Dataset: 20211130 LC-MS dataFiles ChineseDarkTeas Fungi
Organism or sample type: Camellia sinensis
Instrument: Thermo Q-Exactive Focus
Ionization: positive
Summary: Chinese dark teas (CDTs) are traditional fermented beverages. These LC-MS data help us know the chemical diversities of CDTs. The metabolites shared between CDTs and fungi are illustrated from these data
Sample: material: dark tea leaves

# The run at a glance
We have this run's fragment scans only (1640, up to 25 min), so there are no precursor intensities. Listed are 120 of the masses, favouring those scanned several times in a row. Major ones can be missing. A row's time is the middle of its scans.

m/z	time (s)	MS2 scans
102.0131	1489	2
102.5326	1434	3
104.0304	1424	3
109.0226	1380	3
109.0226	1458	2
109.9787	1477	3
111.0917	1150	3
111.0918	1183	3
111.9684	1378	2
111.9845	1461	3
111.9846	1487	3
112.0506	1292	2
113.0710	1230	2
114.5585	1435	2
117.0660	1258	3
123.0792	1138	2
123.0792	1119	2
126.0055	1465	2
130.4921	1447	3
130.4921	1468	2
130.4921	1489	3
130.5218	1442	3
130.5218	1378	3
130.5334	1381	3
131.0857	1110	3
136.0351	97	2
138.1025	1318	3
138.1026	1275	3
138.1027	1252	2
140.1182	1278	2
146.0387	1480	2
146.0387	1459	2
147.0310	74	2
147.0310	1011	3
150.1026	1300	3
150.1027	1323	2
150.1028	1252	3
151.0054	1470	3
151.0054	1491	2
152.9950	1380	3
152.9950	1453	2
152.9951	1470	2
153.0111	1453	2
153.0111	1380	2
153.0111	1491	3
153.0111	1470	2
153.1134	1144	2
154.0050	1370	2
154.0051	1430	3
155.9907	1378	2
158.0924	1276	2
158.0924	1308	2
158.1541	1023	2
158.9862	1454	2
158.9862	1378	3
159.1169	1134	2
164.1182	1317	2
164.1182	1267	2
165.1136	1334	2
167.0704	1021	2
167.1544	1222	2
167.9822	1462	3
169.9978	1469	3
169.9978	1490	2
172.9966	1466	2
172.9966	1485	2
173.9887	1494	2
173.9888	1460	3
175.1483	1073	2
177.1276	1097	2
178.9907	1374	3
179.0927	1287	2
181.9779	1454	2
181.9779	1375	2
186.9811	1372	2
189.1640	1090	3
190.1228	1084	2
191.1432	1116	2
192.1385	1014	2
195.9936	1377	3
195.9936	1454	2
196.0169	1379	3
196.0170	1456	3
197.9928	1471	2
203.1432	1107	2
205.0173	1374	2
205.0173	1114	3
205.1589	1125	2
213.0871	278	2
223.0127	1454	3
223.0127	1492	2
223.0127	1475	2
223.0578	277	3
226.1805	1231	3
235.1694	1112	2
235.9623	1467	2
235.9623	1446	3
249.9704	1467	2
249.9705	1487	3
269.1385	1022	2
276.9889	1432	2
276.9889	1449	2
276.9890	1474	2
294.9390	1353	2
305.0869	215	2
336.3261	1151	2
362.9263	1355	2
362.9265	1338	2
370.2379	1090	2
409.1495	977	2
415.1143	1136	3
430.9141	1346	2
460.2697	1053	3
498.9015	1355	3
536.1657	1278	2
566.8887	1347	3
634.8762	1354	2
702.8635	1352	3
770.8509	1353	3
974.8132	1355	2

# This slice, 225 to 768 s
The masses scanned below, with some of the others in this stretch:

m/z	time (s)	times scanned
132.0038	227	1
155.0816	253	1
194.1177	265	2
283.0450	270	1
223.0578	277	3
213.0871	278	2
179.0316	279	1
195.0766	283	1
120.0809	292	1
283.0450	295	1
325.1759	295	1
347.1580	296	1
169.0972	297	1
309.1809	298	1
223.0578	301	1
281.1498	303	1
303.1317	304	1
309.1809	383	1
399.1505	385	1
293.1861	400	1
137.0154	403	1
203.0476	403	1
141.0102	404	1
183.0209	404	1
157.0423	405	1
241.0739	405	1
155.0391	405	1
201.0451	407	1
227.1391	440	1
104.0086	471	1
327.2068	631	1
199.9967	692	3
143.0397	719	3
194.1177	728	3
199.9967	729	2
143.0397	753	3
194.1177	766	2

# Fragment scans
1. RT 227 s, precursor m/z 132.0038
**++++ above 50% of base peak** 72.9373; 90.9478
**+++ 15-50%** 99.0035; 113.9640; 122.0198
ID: Reads as inorganic or metal-containing ion.

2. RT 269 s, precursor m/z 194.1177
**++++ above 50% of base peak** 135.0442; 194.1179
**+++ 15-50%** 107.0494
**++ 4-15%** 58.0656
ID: Likely formula C11H16NO2 ([M]+, ion C11H16NO2+).
Chance of each structure for C11H16NO2 [M]+: (4-carboxyphenyl)methyl-trimethylazanium, C[N+](C)(C)Cc1ccc(C(=O)O)cc1: 0.52 | (3-carboxyphenyl)methyl-trimethylazanium, C[N+](C)(C)Cc1cccc(C(=O)O)c1: 0.06 | none of these: 0.42
Peaks: 194.1179 = C11H16NO2+ (precursor) | 135.0442 = C8H7O2+ (loss of C3H9N) | 107.0494 = C7H7O+ (loss of C4H9NO) | 58.0656 = C3H8N+ (loss of C8H8O2)

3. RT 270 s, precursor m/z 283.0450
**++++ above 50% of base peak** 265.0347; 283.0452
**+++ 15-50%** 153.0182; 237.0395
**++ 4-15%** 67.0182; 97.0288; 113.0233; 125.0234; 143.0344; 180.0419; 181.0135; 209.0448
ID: [M+H]+ of C12H10O8; best candidate, uncertain: Bikojic acid, O=c1cc(CO)oc(-c2oc(CO)cc(=O)c2O)c1O. Class: Pyrans.
Chance of each structure for C12H10O8 [M+H]+: Bikojic acid, O=c1cc(CO)oc(-c2oc(CO)cc(=O)c2O)c1O: 0.62 | O=c1cc(CO)occ1OOc1coc(CO)cc1=O (in silico): 0.03 | none of these: 0.35
Peaks: 283.0452 = C12H11O8+ (precursor) | 265.0347 = C12H9O7+ (loss of H2O) | 237.0395 = C11H9O6+ (loss of CH2O2) | 209.0448 = C10H9O5+ (loss of C2H2O3) | 181.0135 = C8H5O5+ (loss of C4H6O3) | 180.0419 = C9H8O4+• | 153.0182 = C7H5O4+ (loss of C5H6O4) | 143.0344 = C6H7O4+ (loss of C6H4O4) | 125.0234 = C6H5O3+ (loss of C6H6O5) | 113.0233 = C5H5O3+ (loss of C7H6O5) | 97.0288 = C5H5O2+ (loss of C7H6O6) | 67.0182 = C4H3O+

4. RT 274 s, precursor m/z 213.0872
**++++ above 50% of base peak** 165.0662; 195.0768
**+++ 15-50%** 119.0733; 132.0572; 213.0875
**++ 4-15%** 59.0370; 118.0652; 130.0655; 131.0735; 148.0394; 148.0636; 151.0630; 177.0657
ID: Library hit: NC(CO)C(O)c1ccc([N+](=O)[O-])cc1; C9H12N2O4; [M+H]+. Class: Benzenoids / Benzene and substituted derivatives.
Peaks: 213.0875 = C9H13N2O4+ (precursor) | 195.0768 = C9H11N2O3+ (loss of H2O) | 177.0657 = C9H9N2O2+ (loss of 2 H2O) | 165.0662 = C8H9N2O2+ (loss of CH4O2) | 148.0394 = C8H6NO2+ | 119.0733 = C8H9N+• | 118.0652 = C8H8N+ (loss of CH5NO4)

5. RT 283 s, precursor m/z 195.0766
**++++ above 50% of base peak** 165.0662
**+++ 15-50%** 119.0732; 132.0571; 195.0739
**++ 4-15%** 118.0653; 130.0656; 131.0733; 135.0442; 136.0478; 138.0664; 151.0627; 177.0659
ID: Elutes with scan 4, and together they fit one molecule, C9H12N2O4, as [M+H]+ there and [M+H-H2O]+ here. The ion is then C9H11N2O3+.
Peaks: 177.0659 = C9H9N2O2+ (loss of H2O) | 165.0662 = C8H9N2O2+ (loss of CH2O) | 135.0442 = C8H7O2+ (loss of CH4N2O) | 119.0732 = C8H9N+• | 118.0653 = C8H8N+ (loss of CH3NO3)

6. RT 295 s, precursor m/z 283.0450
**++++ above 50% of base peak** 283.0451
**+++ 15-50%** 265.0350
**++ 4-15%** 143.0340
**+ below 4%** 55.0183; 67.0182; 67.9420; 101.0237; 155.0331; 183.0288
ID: Tentative composition C12H11O8+.
Peaks: 283.0451 = C12H11O8+ (precursor) | 265.0350 = C12H9O7+ (loss of H2O) | 183.0288 = C8H7O5+ (loss of C4H4O3) | 143.0340 = C6H7O4+ (loss of C6H4O4) | 101.0237 = C4H5O3+ (loss of C8H6O5) | 67.0182 = C4H3O+ | 55.0183 = C3H3O+

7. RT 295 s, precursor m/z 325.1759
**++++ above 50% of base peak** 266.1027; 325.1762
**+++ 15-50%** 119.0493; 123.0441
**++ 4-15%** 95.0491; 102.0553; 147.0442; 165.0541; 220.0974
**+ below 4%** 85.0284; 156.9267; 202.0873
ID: Likely formula C16H25N2O5 ([M]+, ion C16H25N2O5+). Class: Carboxylic acids and derivatives.
Chance of each structure for C16H25N2O5 [M]+: C[N+](C)(C)CC(O)CC(=O)NC(Cc1ccc(O)cc1)C(=O)O (in silico): 0.22 | none of these: 0.78
Peaks: 325.1762 = C16H25N2O5+ (precursor) | 266.1027 = C13H16NO5+ (loss of C3H9N) | 220.0974 = C12H14NO3+ (loss of C4H11NO2) | 165.0541 = C9H9O3+ (loss of C7H16N2O2) | 147.0442 = C9H7O2+ (loss of C7H18N2O3) | 123.0441 = C7H7O2+ | 119.0493 = C8H7O+ | 102.0553 = C4H8NO2+ | 95.0491 = C6H7O+ | 85.0284 = C4H5O2+

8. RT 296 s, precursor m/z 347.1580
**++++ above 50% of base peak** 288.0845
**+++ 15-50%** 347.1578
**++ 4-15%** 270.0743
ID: Tentative composition C16H24N2NaO5+.
Peaks: 347.1578 = C16H24N2NaO5+ (precursor) | 288.0845 = C13H15NNaO5+ (loss of C3H9N)

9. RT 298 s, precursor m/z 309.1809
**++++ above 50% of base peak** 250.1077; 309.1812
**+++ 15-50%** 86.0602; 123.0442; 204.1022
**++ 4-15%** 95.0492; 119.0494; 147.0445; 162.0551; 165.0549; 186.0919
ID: Likely formula C16H25N2O4 ([M]+, ion C16H25N2O4+). Class: Carboxylic acids and derivatives.
Chance of each structure for C16H25N2O4 [M]+: C[N+](C)(C)CCCC(=O)NC(Cc1ccc(O)cc1)C(=O)O (in silico): 0.23 | none of these: 0.77
Peaks: 309.1812 = C16H25N2O4+ (precursor) | 250.1077 = C13H16NO4+ (loss of C3H9N) | 204.1022 = C12H14NO2+ (loss of C4H11NO2) | 165.0549 = C9H9O3+ (loss of C7H16N2O) | 162.0551 = C9H8NO2+ (loss of C7H17NO2) | 147.0445 = C9H7O2+ (loss of C7H18N2O2) | 123.0442 = C7H7O2+ (loss of C9H18N2O2) | 119.0494 = C8H7O+ (loss of C8H18N2O3) | 95.0492 = C6H7O+ | 86.0602 = C4H8NO+

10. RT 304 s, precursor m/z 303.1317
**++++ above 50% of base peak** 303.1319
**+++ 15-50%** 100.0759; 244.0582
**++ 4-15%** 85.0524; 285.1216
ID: Tentative composition C14H20N2NaO4+. Another ion of the same compound would help confirm this.
Peaks: 303.1319 = C14H20N2NaO4+ (precursor) | 285.1216 = C14H18N2NaO3+ (loss of H2O) | 244.0582 = C11H11NNaO4+ (loss of C3H9N) | 100.0759 = C5H10NO+

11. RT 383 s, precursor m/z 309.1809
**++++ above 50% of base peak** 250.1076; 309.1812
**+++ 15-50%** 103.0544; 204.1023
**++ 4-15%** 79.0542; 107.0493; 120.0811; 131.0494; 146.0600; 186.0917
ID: Likely formula C16H25N2O4 ([M]+, ion C16H25N2O4+).
Chance of each structure for C16H25N2O4 [M]+: C[N+](C)(C)CC(O)CC(=O)NC(Cc1ccccc1)C(=O)O (in silico): 0.21 | none of these: 0.79
Peaks: 309.1812 = C16H25N2O4+ (precursor) | 250.1076 = C13H16NO4+ (loss of C3H9N) | 204.1023 = C12H14NO2+ (loss of C4H11NO2) | 146.0600 = C9H8NO+ (loss of C7H17NO3) | 131.0494 = C9H7O+ (loss of C7H18N2O3) | 120.0811 = C8H10N+ (loss of C8H15NO4) | 107.0493 = C7H7O+ | 103.0544 = C8H7+ | 79.0542 = C6H7+

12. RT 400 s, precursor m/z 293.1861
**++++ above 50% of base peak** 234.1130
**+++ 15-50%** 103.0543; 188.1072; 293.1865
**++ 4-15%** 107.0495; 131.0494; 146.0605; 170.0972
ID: Likely formula C16H25N2O3 ([M]+, ion C16H25N2O3+).
Chance of each structure for C16H25N2O3 [M]+: C[N+](C)(C)CCCC(=O)NC(Cc1ccccc1)C(=O)O (in silico): 0.22 | none of these: 0.78
Peaks: 293.1865 = C16H25N2O3+ (precursor) | 234.1130 = C13H16NO3+ (loss of C3H9N) | 188.1072 = C12H14NO+ (loss of C4H11NO2) | 146.0605 = C9H8NO+ (loss of C7H17NO2) | 131.0494 = C9H7O+ (loss of C7H18N2O2) | 107.0495 = C7H7O+ (loss of C9H18N2O2) | 103.0543 = C8H7+ (loss of C8H18N2O3)

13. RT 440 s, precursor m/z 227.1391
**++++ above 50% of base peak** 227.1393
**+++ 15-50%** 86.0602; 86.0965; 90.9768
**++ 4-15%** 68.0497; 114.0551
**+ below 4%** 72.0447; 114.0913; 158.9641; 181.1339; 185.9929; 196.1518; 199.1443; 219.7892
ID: Likely formula C11H18N2O3 ([M+H]+, ion C11H19N2O3+). Class: Carboxylic acids and derivatives.
Chance of each structure for C11H18N2O3 [M+H]+: CC(C)CC1NC(=O)C2C(O)CCN2C1=O: 0.23 | cyclo(L-Leu-L-4-Hyp), CC(C)CC1NC(=O)C2CC(O)CN2C1=O: 0.14 | CC(C)CC1N=C(O)C2CCC(O)N2C1=O: 0.04 | none of these: 0.59
Peaks: 227.1393 = C11H19N2O3+ (precursor) | 199.1443 = C10H19N2O2+ (loss of CO) | 181.1339 = C10H17N2O+ (loss of CH2O2) | 114.0913 = C6H12NO+ (loss of C5H7NO2) | 114.0551 = C5H8NO2+ (loss of C6H11NO) | 86.0965 = C5H12N+ (loss of C6H7NO3) | 86.0602 = C4H8NO+ (loss of C7H11NO2) | 72.0447 = C3H6NO+ (loss of C8H13NO2) | 68.0497 = C4H6N+ (loss of C7H13NO3)

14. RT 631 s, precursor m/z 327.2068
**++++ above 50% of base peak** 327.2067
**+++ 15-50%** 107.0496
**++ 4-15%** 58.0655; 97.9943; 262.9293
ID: Likely formula C20H26N2O2 ([M+H]+, ion C20H27N2O2+).
Peaks: 327.2067 = C20H27N2O2+ (precursor) | 107.0496 = C7H7O+ | 58.0655 = C3H8N+

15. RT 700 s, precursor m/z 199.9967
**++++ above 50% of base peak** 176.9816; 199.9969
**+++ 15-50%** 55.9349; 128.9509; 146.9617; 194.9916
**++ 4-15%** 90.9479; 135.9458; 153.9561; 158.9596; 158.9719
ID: Reads as inorganic or metal-containing ion.

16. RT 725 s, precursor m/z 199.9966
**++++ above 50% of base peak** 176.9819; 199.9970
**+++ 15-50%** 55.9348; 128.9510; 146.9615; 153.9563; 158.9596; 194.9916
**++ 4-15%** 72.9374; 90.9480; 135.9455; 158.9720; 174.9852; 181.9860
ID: Reads as inorganic or metal-containing ion.

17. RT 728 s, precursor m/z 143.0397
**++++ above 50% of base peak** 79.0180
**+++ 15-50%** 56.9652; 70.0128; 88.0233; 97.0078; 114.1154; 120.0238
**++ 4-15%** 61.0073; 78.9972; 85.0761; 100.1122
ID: No confident match or formula.

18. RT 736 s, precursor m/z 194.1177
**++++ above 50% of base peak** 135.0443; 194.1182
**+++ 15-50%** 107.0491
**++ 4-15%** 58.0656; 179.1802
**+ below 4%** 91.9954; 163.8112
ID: Likely formula C11H16NO2 ([M]+, ion C11H16NO2+).
Chance of each structure for C11H16NO2 [M]+: (4-carboxyphenyl)methyl-trimethylazanium, C[N+](C)(C)Cc1ccc(C(=O)O)cc1: 0.52 | (3-carboxyphenyl)methyl-trimethylazanium, C[N+](C)(C)Cc1cccc(C(=O)O)c1: 0.06 | none of these: 0.42
Peaks: 194.1182 = C11H16NO2+ (precursor) | 135.0443 = C8H7O2+ (loss of C3H9N) | 107.0491 = C7H7O+ (loss of C4H9NO) | 58.0656 = C3H8N+ (loss of C8H8O2)

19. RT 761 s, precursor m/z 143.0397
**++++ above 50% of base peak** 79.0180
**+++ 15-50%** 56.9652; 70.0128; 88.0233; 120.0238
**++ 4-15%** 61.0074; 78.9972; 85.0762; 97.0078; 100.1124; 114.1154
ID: No confident match or formula.

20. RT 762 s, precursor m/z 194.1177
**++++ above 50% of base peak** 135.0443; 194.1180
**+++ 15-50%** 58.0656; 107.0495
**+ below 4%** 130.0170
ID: Likely formula C11H16NO2 ([M]+, ion C11H16NO2+).
Chance of each structure for C11H16NO2 [M]+: (4-carboxyphenyl)methyl-trimethylazanium, C[N+](C)(C)Cc1ccc(C(=O)O)cc1: 0.52 | (3-carboxyphenyl)methyl-trimethylazanium, C[N+](C)(C)Cc1cccc(C(=O)O)c1: 0.06 | none of these: 0.42
Peaks: 194.1180 = C11H16NO2+ (precursor) | 135.0443 = C8H7O2+ (loss of C3H9N) | 107.0495 = C7H7O+ (loss of C4H9NO) | 58.0656 = C3H8N+ (loss of C8H8O2)

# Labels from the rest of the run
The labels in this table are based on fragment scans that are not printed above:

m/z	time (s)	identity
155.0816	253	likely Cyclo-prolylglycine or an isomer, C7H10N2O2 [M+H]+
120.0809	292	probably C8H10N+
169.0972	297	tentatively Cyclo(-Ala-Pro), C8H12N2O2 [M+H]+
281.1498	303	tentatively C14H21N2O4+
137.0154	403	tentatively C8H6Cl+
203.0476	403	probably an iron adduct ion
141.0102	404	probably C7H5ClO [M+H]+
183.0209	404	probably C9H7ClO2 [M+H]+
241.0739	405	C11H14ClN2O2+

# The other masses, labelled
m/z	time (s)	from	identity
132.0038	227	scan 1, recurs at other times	probably an inorganic or metal-containing ion (perhaps background, or a peak's tail)
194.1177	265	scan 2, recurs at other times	probably C11H16NO2 [M]+ (perhaps background, or a peak's tail)
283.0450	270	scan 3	tentatively Bikojic acid, C12H10O8 [M+H]+
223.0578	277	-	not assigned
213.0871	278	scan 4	putatively NC(CO)C(O)c1ccc([N+](=O)[O-])cc1, C9H12N2O4 [M+H]+
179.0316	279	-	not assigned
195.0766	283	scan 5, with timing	probably [M+H-H2O]+ of the molecule that gives 213.0871 (putatively NC(CO)C(O)c1ccc([N+](=O)[O-])cc1)
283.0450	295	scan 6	tentatively C12H11O8+
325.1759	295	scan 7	probably C16H25N2O5 [M]+
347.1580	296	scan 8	tentatively C16H24N2NaO5+
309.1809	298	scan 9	probably C16H25N2O4 [M]+
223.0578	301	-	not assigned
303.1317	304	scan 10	tentatively C14H20N2NaO4+
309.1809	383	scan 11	probably C16H25N2O4 [M]+
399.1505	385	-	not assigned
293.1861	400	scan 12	probably C16H25N2O3 [M]+
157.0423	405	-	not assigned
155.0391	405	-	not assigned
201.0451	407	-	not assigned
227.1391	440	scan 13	probably C11H18N2O3 [M+H]+
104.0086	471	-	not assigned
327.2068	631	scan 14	probably C20H26N2O2 [M+H]+
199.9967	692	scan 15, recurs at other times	probably an inorganic or metal-containing ion (perhaps background, or a peak's tail)
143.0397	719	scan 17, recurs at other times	not assigned (perhaps background, or a peak's tail)
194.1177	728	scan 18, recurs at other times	probably C11H16NO2 [M]+ (perhaps background, or a peak's tail)
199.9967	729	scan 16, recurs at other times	probably an inorganic or metal-containing ion (perhaps background, or a peak's tail)
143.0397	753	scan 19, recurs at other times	not assigned (perhaps background, or a peak's tail)
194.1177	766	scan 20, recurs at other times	probably C11H16NO2 [M]+ (perhaps background, or a peak's tail)

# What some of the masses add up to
- At 278 s, 2 masses probably come from one molecule, putatively NC(CO)C(O)c1ccc([N+](=O)[O-])cc1 (C9H12N2O4): 213.0871 [M+H]+ and 195.0766 [M+H-H2O]+.